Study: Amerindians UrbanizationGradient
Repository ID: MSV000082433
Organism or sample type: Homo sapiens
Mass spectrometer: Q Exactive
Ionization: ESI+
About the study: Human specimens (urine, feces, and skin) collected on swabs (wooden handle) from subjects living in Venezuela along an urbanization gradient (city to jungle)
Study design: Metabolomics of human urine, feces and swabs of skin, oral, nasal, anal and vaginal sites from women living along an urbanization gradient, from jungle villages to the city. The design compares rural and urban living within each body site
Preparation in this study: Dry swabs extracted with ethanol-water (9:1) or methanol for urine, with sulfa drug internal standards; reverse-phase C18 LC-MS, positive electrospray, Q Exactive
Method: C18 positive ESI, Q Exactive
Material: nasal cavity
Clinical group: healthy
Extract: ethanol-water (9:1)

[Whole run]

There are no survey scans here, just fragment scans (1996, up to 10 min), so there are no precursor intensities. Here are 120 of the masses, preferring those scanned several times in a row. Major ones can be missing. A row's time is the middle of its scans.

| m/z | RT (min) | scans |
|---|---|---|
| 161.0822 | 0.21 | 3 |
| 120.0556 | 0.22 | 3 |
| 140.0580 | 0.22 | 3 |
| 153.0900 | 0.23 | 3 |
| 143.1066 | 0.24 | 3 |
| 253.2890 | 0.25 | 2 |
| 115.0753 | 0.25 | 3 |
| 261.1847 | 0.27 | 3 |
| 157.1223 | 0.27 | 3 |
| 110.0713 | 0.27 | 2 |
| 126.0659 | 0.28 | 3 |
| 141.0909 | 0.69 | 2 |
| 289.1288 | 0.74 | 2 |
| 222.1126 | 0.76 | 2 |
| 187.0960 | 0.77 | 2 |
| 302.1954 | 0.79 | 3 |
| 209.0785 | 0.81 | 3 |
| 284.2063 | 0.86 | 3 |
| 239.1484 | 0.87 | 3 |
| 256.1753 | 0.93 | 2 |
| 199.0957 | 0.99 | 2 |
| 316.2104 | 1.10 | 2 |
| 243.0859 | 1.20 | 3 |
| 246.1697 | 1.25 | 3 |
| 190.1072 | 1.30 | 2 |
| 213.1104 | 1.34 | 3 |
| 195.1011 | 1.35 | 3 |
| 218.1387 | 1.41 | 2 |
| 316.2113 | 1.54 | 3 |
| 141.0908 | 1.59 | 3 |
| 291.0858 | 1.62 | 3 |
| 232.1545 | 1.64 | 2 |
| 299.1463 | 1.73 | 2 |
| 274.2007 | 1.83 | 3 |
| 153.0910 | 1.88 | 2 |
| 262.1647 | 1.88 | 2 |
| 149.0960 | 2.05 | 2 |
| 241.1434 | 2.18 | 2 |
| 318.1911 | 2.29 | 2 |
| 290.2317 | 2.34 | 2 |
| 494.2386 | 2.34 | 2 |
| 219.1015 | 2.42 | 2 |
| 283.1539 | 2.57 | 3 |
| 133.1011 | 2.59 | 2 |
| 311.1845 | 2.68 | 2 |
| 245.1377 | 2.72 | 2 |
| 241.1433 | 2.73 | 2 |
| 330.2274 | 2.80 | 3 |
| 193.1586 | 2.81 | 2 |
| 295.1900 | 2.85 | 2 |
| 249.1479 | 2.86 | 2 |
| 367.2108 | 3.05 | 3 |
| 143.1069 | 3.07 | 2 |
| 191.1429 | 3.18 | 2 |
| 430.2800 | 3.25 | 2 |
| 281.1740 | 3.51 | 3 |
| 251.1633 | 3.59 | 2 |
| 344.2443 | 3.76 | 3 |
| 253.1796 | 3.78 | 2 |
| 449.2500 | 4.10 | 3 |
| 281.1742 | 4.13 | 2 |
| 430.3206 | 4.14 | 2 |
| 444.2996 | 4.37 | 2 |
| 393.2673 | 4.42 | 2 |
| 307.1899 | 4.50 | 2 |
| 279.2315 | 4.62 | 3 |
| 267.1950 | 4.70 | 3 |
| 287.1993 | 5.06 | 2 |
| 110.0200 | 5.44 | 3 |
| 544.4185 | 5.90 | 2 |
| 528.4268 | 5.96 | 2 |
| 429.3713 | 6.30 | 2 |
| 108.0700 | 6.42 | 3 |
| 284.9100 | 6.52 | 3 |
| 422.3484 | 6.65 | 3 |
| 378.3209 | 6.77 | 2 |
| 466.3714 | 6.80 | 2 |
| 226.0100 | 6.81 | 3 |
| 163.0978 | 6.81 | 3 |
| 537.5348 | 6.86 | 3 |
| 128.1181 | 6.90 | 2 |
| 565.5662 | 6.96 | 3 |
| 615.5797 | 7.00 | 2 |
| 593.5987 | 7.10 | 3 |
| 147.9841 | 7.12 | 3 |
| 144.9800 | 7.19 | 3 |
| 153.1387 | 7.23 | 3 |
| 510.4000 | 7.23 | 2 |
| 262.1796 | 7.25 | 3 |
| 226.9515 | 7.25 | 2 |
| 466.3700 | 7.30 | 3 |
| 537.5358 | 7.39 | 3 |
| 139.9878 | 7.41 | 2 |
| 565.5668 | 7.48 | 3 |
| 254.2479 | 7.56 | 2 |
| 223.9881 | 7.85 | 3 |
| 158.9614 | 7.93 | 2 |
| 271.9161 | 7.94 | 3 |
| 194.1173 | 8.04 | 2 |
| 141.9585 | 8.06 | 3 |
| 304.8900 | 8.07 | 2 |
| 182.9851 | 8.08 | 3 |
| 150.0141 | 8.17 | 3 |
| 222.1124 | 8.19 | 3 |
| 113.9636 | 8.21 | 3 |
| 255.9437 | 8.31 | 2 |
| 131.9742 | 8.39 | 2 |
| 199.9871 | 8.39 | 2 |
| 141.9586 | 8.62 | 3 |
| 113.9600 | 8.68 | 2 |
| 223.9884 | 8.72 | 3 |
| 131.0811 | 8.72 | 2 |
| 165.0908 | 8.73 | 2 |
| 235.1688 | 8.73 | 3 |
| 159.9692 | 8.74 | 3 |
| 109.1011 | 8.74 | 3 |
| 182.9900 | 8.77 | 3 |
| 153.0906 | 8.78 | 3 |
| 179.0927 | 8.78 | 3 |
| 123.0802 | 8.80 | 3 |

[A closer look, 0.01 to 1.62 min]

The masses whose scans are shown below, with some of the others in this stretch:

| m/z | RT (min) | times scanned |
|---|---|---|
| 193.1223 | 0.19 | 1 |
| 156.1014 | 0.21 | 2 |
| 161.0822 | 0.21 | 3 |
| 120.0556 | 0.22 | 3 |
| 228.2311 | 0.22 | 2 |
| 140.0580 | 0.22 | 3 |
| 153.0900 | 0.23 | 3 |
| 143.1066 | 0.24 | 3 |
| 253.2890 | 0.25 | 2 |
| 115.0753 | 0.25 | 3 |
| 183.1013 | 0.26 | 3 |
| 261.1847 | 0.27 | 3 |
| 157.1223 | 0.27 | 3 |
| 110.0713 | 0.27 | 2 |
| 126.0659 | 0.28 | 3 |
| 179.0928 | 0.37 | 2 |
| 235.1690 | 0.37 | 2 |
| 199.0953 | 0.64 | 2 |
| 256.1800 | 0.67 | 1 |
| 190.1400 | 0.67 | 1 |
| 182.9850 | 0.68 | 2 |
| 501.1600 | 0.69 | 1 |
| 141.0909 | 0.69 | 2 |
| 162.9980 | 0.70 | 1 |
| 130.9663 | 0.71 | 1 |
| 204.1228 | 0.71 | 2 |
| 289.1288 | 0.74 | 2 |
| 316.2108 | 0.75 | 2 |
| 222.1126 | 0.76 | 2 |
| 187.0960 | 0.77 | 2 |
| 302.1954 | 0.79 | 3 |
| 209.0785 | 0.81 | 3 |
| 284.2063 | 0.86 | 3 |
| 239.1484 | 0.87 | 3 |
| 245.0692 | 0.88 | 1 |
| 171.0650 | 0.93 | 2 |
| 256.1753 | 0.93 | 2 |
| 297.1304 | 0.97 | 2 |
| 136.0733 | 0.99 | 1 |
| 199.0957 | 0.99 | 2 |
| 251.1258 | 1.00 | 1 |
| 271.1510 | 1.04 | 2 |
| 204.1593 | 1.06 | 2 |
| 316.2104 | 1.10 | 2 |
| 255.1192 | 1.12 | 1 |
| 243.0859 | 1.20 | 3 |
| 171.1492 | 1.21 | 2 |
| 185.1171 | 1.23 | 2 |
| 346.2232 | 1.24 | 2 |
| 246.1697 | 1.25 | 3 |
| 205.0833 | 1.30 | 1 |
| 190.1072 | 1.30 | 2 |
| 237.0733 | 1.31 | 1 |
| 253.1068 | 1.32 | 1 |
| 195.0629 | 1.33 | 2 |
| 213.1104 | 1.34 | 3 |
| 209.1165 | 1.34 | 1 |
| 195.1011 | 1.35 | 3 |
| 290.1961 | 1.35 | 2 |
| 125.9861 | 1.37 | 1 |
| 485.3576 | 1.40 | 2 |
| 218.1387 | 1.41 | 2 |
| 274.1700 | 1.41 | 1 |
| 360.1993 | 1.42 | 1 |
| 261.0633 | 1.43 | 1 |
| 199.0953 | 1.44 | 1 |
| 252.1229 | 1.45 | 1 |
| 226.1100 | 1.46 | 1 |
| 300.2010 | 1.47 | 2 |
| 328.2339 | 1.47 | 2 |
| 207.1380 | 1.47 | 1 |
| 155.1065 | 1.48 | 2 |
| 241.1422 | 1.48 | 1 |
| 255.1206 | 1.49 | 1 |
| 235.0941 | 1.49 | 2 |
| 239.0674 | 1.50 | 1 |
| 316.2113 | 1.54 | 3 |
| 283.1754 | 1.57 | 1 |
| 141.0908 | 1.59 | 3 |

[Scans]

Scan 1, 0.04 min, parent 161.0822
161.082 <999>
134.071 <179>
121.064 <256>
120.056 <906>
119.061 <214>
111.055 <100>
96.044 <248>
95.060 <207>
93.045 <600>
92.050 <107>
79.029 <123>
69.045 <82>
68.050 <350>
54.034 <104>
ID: Composition C8H9N4+; not identified further.
Assigned peaks: 161.082: precursor | 134.071: C7H8N3+ | 121.064: C6H7N3+• | 120.056: C6H6N3+ | 119.061: C7H7N2+ | 95.060: C5H7N2+ | 93.045: C5H5N2+ | 92.050: C6H6N+ | 79.029: C4H3N2+ | 69.045: C3H5N2+ | 68.050: C4H6N+ | 54.034: C3H4N+

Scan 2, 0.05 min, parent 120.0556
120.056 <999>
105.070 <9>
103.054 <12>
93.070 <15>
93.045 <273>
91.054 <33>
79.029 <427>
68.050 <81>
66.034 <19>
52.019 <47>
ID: Composition C6H6N3+; not identified further.
Assigned peaks: 120.056: precursor | 93.045: C5H5N2+ | 79.029: C4H3N2+ | 66.034: C4H4N+ | 52.019: C3H2N+

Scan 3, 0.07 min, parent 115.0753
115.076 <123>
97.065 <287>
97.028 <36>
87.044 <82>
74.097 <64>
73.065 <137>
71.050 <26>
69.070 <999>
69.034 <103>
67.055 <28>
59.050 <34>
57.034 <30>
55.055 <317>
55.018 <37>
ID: Level 3: related to the [M+H]+ ion of Mevalolactone, CC1(O)CCOC(=O)C1, with -O (-15.9949 Da). That gives C6H10O2 ([M+H]+). Probably one oxygen fewer (a deoxy form); the site is not known. The link is tentative.
Assigned peaks: 115.076: precursor | 97.065: C6H9O+ | 87.044: C4H7O2+ | 73.065: C4H9O+ | 71.050: C4H7O+ | 69.070: C5H9+ | 69.034: C4H5O+ | 67.055: C5H7+ | 59.050: C3H7O+ | 55.055: C4H7+

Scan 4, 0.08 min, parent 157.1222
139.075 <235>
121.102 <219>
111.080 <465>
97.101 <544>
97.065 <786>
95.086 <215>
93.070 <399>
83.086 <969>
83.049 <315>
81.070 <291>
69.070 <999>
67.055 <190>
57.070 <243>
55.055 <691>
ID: C9H17O2+; most likely C9H16O2 as [M+H]+. No structure assigned. Likely class: Lactones.
Candidates for C9H16O2 [M+H]+, with the chance of each: Hept-trans-2-en-1-yl acetate, CCCCC=CCOC(C)=O, p=0.07 | hex-2-en-1-yl propanoate, CCCC=CCOC(=O)CC, p=0.06 | Delta-nonalactone, CCCCC1CCCC(=O)O1, p=0.04 | Allyl hexanoate, C=CCOC(=O)CCCCC, p=0.03 | none of these, p=0.80
Assigned peaks: 111.080: C7H11O+ | 97.101: C7H13+ | 97.065: C6H9O+ | 95.086: C7H11+ | 93.070: C7H9+ | 83.086: C6H11+ | 83.049: C5H7O+ | 81.070: C6H9+ | 69.070: C5H9+ | 67.055: C5H7+ | 57.070: C4H9+ | 55.055: C4H7+

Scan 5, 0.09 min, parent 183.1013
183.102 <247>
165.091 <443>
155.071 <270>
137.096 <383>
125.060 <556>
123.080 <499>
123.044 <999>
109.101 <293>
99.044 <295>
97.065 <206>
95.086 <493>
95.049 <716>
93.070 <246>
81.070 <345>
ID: Composition C10H15O3+; not identified further.
Assigned peaks: 183.102: precursor | 165.091: C10H13O2+ | 155.071: C8H11O3+ | 137.096: C9H13O+ | 125.060: C7H9O2+ | 123.044: C7H7O2+ | 109.101: C8H13+ | 99.044: C5H7O2+ | 97.065: C6H9O+ | 95.086: C7H11+ | 95.049: C6H7O+ | 93.070: C7H9+ | 81.070: C6H9+

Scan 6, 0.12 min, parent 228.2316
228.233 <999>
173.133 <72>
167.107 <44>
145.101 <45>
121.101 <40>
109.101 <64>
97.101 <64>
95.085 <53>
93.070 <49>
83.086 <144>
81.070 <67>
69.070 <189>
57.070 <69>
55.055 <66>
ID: Composition C14H30NO+; not identified further.
Assigned peaks: 228.233: precursor | 109.101: C8H13+ | 97.101: C7H13+ | 95.085: C7H11+ | 93.070: C7H9+ | 83.086: C6H11+ | 81.070: C6H9+ | 69.070: C5H9+ | 57.070: C4H9+ | 55.055: C4H7+

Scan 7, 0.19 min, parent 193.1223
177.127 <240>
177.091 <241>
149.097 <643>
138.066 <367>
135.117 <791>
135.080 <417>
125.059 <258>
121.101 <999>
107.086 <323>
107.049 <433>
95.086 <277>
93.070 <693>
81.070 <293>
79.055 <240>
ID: Composition C12H17O2+; not identified further.
Assigned peaks: 177.091: C11H13O2+ | 149.097: C10H13O+ | 135.117: C10H15+ | 125.059: C7H9O2+ | 107.086: C8H11+ | 107.049: C7H7O+ | 95.086: C7H11+ | 93.070: C7H9+ | 81.070: C6H9+ | 79.055: C6H7+

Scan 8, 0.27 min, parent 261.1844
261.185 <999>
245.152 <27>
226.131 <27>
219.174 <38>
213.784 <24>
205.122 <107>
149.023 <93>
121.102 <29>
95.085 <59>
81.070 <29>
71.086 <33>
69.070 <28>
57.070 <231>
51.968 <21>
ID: Composition C17H25O2+; not identified further.
Candidates for C17H24O2 [M+H]+, with the chance of each: 1-(3,5-ditert-butyl-4-hydroxyphenyl)prop-2-en-1-one, C=CC(=O)c1cc(C(C)(C)C)c(O)c(C(C)(C)C)c1, p=0.08 | 6,8-ditert-butyl-3,4-dihydrochromen-2-one, CC(C)(C)c1cc2c(c(C(C)(C)C)c1)OC(=O)CC2, p=0.03 | CC(=O)c1cc(C(C)(C)C)c(C=O)c(C(C)(C)C)c1 (in silico), p=0.03 | none of these, p=0.86
Assigned peaks: 261.185: precursor | 245.152: C16H21O2+ | 219.174: C15H23O+ | 205.122: C13H17O2+ | 95.085: C7H11+ | 81.070: C6H9+ | 71.086: C5H11+ | 69.070: C5H9+ | 57.070: C4H9+

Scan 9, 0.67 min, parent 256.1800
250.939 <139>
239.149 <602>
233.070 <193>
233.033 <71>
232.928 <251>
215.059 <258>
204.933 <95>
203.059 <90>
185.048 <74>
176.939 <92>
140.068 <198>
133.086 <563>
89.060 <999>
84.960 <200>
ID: Formula: undetermined. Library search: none.

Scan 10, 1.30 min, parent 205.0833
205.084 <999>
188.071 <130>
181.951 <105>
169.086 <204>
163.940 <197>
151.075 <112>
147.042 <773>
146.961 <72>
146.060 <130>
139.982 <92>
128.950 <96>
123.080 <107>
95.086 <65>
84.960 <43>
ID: Best ion formula, uncertain: C10H14NaO3+.
Assigned peaks: 205.084: precursor | 169.086: C9H13O3+ | 151.075: C9H11O2+ | 147.042: C7H8NaO2+ | 95.086: C7H11+

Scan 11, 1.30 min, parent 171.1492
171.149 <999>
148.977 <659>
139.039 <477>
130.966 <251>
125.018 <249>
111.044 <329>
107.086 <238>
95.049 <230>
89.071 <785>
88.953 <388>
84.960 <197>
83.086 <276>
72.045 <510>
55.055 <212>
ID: Best ion formula, uncertain: C9H19N2O+. Much of the strong signal is not assigned to this ion.

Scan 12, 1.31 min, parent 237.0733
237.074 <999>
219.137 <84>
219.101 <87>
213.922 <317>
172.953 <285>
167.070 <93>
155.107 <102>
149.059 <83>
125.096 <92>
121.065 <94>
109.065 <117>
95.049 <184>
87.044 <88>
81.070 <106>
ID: Composition C10H14NaO5+; not identified further. A better scan would help confirm this.

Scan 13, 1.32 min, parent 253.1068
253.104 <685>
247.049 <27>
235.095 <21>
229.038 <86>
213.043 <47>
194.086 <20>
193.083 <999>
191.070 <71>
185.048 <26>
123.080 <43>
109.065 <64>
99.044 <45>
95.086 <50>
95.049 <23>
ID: Best ion formula, uncertain: C11H18NaO5+.
Assigned peaks: 253.104: precursor | 193.083: C9H14NaO3+ | 109.065: C7H9O+ | 99.044: C5H7O2+ | 95.086: C7H11+

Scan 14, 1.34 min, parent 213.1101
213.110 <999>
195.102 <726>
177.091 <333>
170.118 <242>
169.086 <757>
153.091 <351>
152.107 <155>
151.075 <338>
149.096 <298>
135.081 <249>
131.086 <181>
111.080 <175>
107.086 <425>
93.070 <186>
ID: Best ion formula, uncertain: C9H18NaO4+. The call may need more than this one scan.

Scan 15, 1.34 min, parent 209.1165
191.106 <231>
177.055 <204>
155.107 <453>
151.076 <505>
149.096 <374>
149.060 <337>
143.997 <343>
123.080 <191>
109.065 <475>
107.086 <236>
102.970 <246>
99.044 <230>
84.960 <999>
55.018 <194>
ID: Composition C12H17O3+; not identified further.
Assigned peaks: 191.106: C12H15O2+ | 155.107: C9H15O2+ | 151.076: C9H11O2+ | 149.096: C10H13O+ | 149.060: C9H9O2+ | 109.065: C7H9O+ | 107.086: C8H11+ | 99.044: C5H7O2+ | 55.018: C3H3O+

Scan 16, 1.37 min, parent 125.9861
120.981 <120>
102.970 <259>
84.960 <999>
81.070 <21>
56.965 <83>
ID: Reads as calcium adduct ion (CaC3H4NO2+).

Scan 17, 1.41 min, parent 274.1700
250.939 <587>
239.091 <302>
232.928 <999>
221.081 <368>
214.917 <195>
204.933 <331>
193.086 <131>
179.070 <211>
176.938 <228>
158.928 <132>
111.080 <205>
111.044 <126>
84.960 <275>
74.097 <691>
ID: Fragments with one fitting formula: 74.097 C4H12N+. Formula: undetermined. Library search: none.

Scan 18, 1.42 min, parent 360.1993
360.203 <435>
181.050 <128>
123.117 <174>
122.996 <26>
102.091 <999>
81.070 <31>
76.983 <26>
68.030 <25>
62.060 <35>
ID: C17H30NO7+; most likely C17H29NO7 as [M+H]+. No structure assigned.
Candidates for C17H29NO7 [M+H]+, with the chance of each: CC1(C)CC(OC(=O)CC(CC(=O)O)C(=O)O)CC(C)(C)N1CCO (in silico), p=0.13 | none of these, p=0.87
Assigned peaks: 360.203: precursor | 181.050: C9H9O4+ | 123.117: C9H15+ | 102.091: C5H12NO+

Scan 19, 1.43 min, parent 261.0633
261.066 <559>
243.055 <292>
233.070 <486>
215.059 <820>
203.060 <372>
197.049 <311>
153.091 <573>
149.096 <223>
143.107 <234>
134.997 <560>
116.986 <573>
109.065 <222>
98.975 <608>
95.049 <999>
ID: Reads as calcium adduct ion (CaC9H17O6+).

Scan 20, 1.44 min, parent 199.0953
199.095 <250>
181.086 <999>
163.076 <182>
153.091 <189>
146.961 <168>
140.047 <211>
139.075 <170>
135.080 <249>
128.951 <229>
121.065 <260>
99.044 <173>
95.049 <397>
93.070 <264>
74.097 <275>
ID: C10H15O4+; most likely C10H14O4 as [M+H]+. No structure assigned.
Assigned peaks: 199.095: precursor | 181.086: C10H13O3+ | 163.076: C10H11O2+ | 153.091: C9H13O2+ | 140.047: C7H8O3+• | 139.075: C8H11O2+ | 121.065: C8H9O+ | 99.044: C5H7O2+ | 95.049: C6H7O+ | 93.070: C7H9+

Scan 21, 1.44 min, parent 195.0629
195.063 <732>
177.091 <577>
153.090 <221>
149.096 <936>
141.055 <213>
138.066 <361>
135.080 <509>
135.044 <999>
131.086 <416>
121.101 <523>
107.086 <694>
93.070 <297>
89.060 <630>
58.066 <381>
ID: Best ion formula, uncertain: C8H12NaO4+. A better scan would help confirm this.

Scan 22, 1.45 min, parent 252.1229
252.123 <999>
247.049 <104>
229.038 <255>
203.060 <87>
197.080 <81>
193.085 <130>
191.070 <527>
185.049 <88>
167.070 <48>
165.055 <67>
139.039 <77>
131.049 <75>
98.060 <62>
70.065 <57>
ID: Best ion formula, uncertain: C13H18NO4+. The call may need more than this one scan.
Assigned peaks: 252.123: precursor | 197.080: C10H13O4+ | 191.070: C11H11O3+ | 167.070: C9H11O3+ | 165.055: C9H9O3+ | 139.039: C7H7O3+ | 131.049: C9H7O+ | 98.060: C5H8NO+ | 70.065: C4H8N+

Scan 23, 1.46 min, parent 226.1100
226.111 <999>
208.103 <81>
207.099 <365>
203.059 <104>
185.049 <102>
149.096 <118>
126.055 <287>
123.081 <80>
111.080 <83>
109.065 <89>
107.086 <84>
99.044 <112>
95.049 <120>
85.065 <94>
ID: Fragments with one fitting formula: 107.086 C8H11+. Formula: undetermined. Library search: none.

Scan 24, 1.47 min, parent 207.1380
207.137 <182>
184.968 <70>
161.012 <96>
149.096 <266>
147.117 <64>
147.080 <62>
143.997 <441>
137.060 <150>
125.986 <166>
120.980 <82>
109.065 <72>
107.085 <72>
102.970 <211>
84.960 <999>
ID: C13H19O2+; most likely C13H18O2 as [M+H]+. No structure assigned. Much of the strong signal is not assigned to this ion.

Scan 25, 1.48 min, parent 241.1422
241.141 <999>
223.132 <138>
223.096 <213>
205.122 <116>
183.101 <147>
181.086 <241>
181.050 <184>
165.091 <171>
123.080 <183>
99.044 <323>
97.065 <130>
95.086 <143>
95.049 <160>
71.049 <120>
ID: Losses from the precursor: H2O to 223.132, 2 H2O to 205.122, C6H10O4 to 95.086. Fragments with one fitting formula: 95.086 C7H11+. Formula: undetermined. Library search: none.

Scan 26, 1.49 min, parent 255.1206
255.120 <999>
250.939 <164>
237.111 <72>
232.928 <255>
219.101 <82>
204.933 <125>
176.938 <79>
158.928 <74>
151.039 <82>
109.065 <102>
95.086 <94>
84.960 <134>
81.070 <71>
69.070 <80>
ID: Best ion formula, uncertain: C11H20NaO5+.

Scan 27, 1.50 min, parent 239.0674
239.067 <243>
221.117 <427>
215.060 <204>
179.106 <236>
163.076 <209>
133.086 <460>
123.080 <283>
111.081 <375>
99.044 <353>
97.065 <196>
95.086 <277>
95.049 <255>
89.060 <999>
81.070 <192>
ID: C10H16KO4+; most likely C10H16O4 as [M+K]+. No structure assigned.
Assigned peaks: 239.067: precursor | 163.076: C10H11O2+ | 111.081: C7H11O+ | 99.044: C5H7O2+ | 97.065: C6H9O+ | 95.086: C7H11+ | 95.049: C6H7O+ | 89.060: C4H9O2+ | 81.070: C6H9+

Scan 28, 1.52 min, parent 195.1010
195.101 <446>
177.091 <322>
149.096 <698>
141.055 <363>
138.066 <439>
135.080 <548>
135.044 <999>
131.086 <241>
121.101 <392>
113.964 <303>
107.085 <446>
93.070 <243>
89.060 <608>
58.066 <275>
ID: Losses from the precursor: H2O to 177.091, CH2O2 to 149.096, CH2O2 + H2O to 131.086. Fragments with one fitting formula: 131.086 C10H11+, 107.085 C8H11+, 93.070 C7H9+, 89.060 C4H9O2+, 58.066 C3H8N+. Commonly read as 89.060 (polyethylene glycol unit), though other structures fit. Formula: undetermined. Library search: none.

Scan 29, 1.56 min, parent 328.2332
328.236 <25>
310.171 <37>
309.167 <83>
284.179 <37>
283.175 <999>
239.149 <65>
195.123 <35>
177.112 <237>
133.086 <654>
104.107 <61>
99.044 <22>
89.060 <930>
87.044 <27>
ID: Tentatively CCOCCOCCOCCOCCOCCOCCO (C14H30O7, [M+NH4]+).
Candidates for C14H30O7 [M+NH4]+, with the chance of each: CCOCCOCCOCCOCCOCCOCCO, p=0.62 | none of these, p=0.38
Assigned peaks: 328.236: precursor | 283.175: C12H27O7+ | 239.149: C10H23O6+ | 177.112: C8H17O4+ | 89.060: C4H9O2+

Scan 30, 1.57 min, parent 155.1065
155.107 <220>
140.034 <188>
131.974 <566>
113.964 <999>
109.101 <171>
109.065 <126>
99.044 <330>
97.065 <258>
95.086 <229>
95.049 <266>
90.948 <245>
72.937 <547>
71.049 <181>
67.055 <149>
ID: Composition C9H15O2+; not identified further. Possibly formed in the source. Much of the strong signal is not assigned to this ion.

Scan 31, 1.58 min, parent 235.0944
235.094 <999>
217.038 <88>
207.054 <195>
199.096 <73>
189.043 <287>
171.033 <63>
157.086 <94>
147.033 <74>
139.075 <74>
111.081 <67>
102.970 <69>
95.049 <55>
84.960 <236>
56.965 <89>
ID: Best ion formula, uncertain: C11H16NaO4+. A better scan would help confirm this.

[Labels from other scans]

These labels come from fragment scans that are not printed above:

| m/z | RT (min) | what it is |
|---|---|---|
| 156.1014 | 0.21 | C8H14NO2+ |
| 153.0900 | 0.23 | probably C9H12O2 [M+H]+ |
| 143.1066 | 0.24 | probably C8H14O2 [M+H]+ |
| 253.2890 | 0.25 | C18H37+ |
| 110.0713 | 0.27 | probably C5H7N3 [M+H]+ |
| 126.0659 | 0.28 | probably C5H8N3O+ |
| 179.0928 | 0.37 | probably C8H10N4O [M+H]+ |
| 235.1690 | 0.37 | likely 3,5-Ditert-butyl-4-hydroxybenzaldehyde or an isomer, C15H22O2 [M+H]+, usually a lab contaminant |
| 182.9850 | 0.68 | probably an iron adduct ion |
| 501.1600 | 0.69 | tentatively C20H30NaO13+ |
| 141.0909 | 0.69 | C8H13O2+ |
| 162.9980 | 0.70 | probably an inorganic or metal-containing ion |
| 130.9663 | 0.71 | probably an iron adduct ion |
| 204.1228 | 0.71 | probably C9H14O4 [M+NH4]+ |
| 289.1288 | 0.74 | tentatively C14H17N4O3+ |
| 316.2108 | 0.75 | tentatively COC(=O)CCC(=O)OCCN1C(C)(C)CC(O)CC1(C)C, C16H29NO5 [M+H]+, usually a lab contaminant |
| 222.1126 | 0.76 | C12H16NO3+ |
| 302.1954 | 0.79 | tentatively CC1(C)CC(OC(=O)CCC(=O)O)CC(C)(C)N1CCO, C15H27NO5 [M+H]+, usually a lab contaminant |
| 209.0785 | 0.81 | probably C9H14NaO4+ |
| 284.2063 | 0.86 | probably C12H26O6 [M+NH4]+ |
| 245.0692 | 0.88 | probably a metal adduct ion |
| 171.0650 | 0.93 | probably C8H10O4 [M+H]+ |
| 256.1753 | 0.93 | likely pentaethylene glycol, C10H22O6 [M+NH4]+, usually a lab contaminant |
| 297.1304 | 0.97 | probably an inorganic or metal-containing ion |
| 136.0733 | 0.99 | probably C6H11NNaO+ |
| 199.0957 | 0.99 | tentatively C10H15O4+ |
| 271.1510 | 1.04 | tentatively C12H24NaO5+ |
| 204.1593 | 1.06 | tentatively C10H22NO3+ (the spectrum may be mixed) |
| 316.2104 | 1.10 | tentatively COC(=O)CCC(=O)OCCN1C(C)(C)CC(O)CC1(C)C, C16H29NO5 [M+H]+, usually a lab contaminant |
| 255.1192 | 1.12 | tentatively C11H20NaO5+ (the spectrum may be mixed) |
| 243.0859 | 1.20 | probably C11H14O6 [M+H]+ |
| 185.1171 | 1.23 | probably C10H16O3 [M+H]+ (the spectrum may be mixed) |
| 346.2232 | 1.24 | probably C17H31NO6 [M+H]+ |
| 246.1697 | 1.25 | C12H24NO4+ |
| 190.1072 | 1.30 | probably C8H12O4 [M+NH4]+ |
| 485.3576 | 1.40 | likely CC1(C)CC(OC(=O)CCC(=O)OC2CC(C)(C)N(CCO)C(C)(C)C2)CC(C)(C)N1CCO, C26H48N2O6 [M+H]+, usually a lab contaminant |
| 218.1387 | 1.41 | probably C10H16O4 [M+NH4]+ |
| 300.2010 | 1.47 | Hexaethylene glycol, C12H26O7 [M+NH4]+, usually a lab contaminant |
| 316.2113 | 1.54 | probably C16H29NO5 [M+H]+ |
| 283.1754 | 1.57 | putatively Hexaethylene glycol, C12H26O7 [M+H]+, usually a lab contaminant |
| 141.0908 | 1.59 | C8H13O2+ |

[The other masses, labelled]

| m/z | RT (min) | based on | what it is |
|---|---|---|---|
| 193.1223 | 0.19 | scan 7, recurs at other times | C12H17O2+ (perhaps background, or a peak's tail) |
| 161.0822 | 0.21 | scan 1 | C8H9N4+ |
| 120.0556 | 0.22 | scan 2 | C6H6N3+ |
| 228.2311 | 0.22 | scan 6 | C14H30NO+ |
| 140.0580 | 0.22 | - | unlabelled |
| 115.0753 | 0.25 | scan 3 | probably C6H10O2 [M+H]+ |
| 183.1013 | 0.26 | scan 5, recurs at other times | C10H15O3+ (perhaps background, or a peak's tail) |
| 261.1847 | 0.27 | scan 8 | C17H25O2+ |
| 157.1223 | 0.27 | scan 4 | probably C9H16O2 [M+H]+ |
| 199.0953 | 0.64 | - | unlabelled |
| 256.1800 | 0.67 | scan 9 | unlabelled |
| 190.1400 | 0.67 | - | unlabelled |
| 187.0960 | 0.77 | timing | probably [M+H]+ of the molecule that gives 204.1228 (C9H14O4) |
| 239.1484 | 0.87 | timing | probably [M+H]+ of the molecule that gives 256.1753 (likely pentaethylene glycol), usually a lab contaminant |
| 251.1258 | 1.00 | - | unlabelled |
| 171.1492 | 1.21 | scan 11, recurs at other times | tentatively C9H19N2O+ (the spectrum may be mixed) (perhaps background, or a peak's tail) |
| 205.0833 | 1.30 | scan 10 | tentatively C10H14NaO3+ |
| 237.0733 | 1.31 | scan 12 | probably C10H14NaO5+ |
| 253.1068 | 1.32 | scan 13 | tentatively C11H18NaO5+ |
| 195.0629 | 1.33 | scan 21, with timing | probably [M+Na]+ of the molecule that gives 190.1072 (C8H12O4) |
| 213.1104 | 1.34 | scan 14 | tentatively C9H18NaO4+ |
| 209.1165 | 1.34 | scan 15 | C12H17O3+ |
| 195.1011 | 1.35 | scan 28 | unlabelled |
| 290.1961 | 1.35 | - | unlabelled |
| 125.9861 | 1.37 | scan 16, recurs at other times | probably a calcium adduct ion (perhaps background, or a peak's tail) |
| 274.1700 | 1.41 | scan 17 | unlabelled |
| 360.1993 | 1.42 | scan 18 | probably C17H29NO7 [M+H]+ |
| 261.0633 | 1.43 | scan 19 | probably a calcium adduct ion |
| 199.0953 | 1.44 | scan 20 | probably C10H14O4 [M+H]+ |
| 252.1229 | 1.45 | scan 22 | tentatively C13H18NO4+ |
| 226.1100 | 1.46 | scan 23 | unlabelled |
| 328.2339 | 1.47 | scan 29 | tentatively CCOCCOCCOCCOCCOCCOCCO, C14H30O7 [M+NH4]+, usually a lab contaminant |
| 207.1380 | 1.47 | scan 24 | probably C13H18O2 [M+H]+ (the spectrum may be mixed) |
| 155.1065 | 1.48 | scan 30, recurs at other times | probably C9H15O2+ (the spectrum may be mixed) (perhaps background, or a peak's tail) |
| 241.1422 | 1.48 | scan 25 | unlabelled |
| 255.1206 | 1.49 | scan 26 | tentatively C11H20NaO5+ |
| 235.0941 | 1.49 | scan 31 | tentatively C11H16NaO4+ |
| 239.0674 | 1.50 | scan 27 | probably C10H16O4 [M+K]+ |

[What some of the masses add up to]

- At 0.71 min, 2 masses probably come from one molecule, C9H14O4: 204.1228 [M+NH4]+ and 187.0960 [M+H]+.
- At 0.93 min, 2 masses probably come from one molecule, likely pentaethylene glycol (C10H22O6), usually a lab contaminant: 256.1753 [M+NH4]+ and 239.1484 [M+H]+.
- At 1.30 min, 2 masses probably come from one molecule, C8H12O4: 190.1072 [M+NH4]+ and 195.0629 [M+Na]+.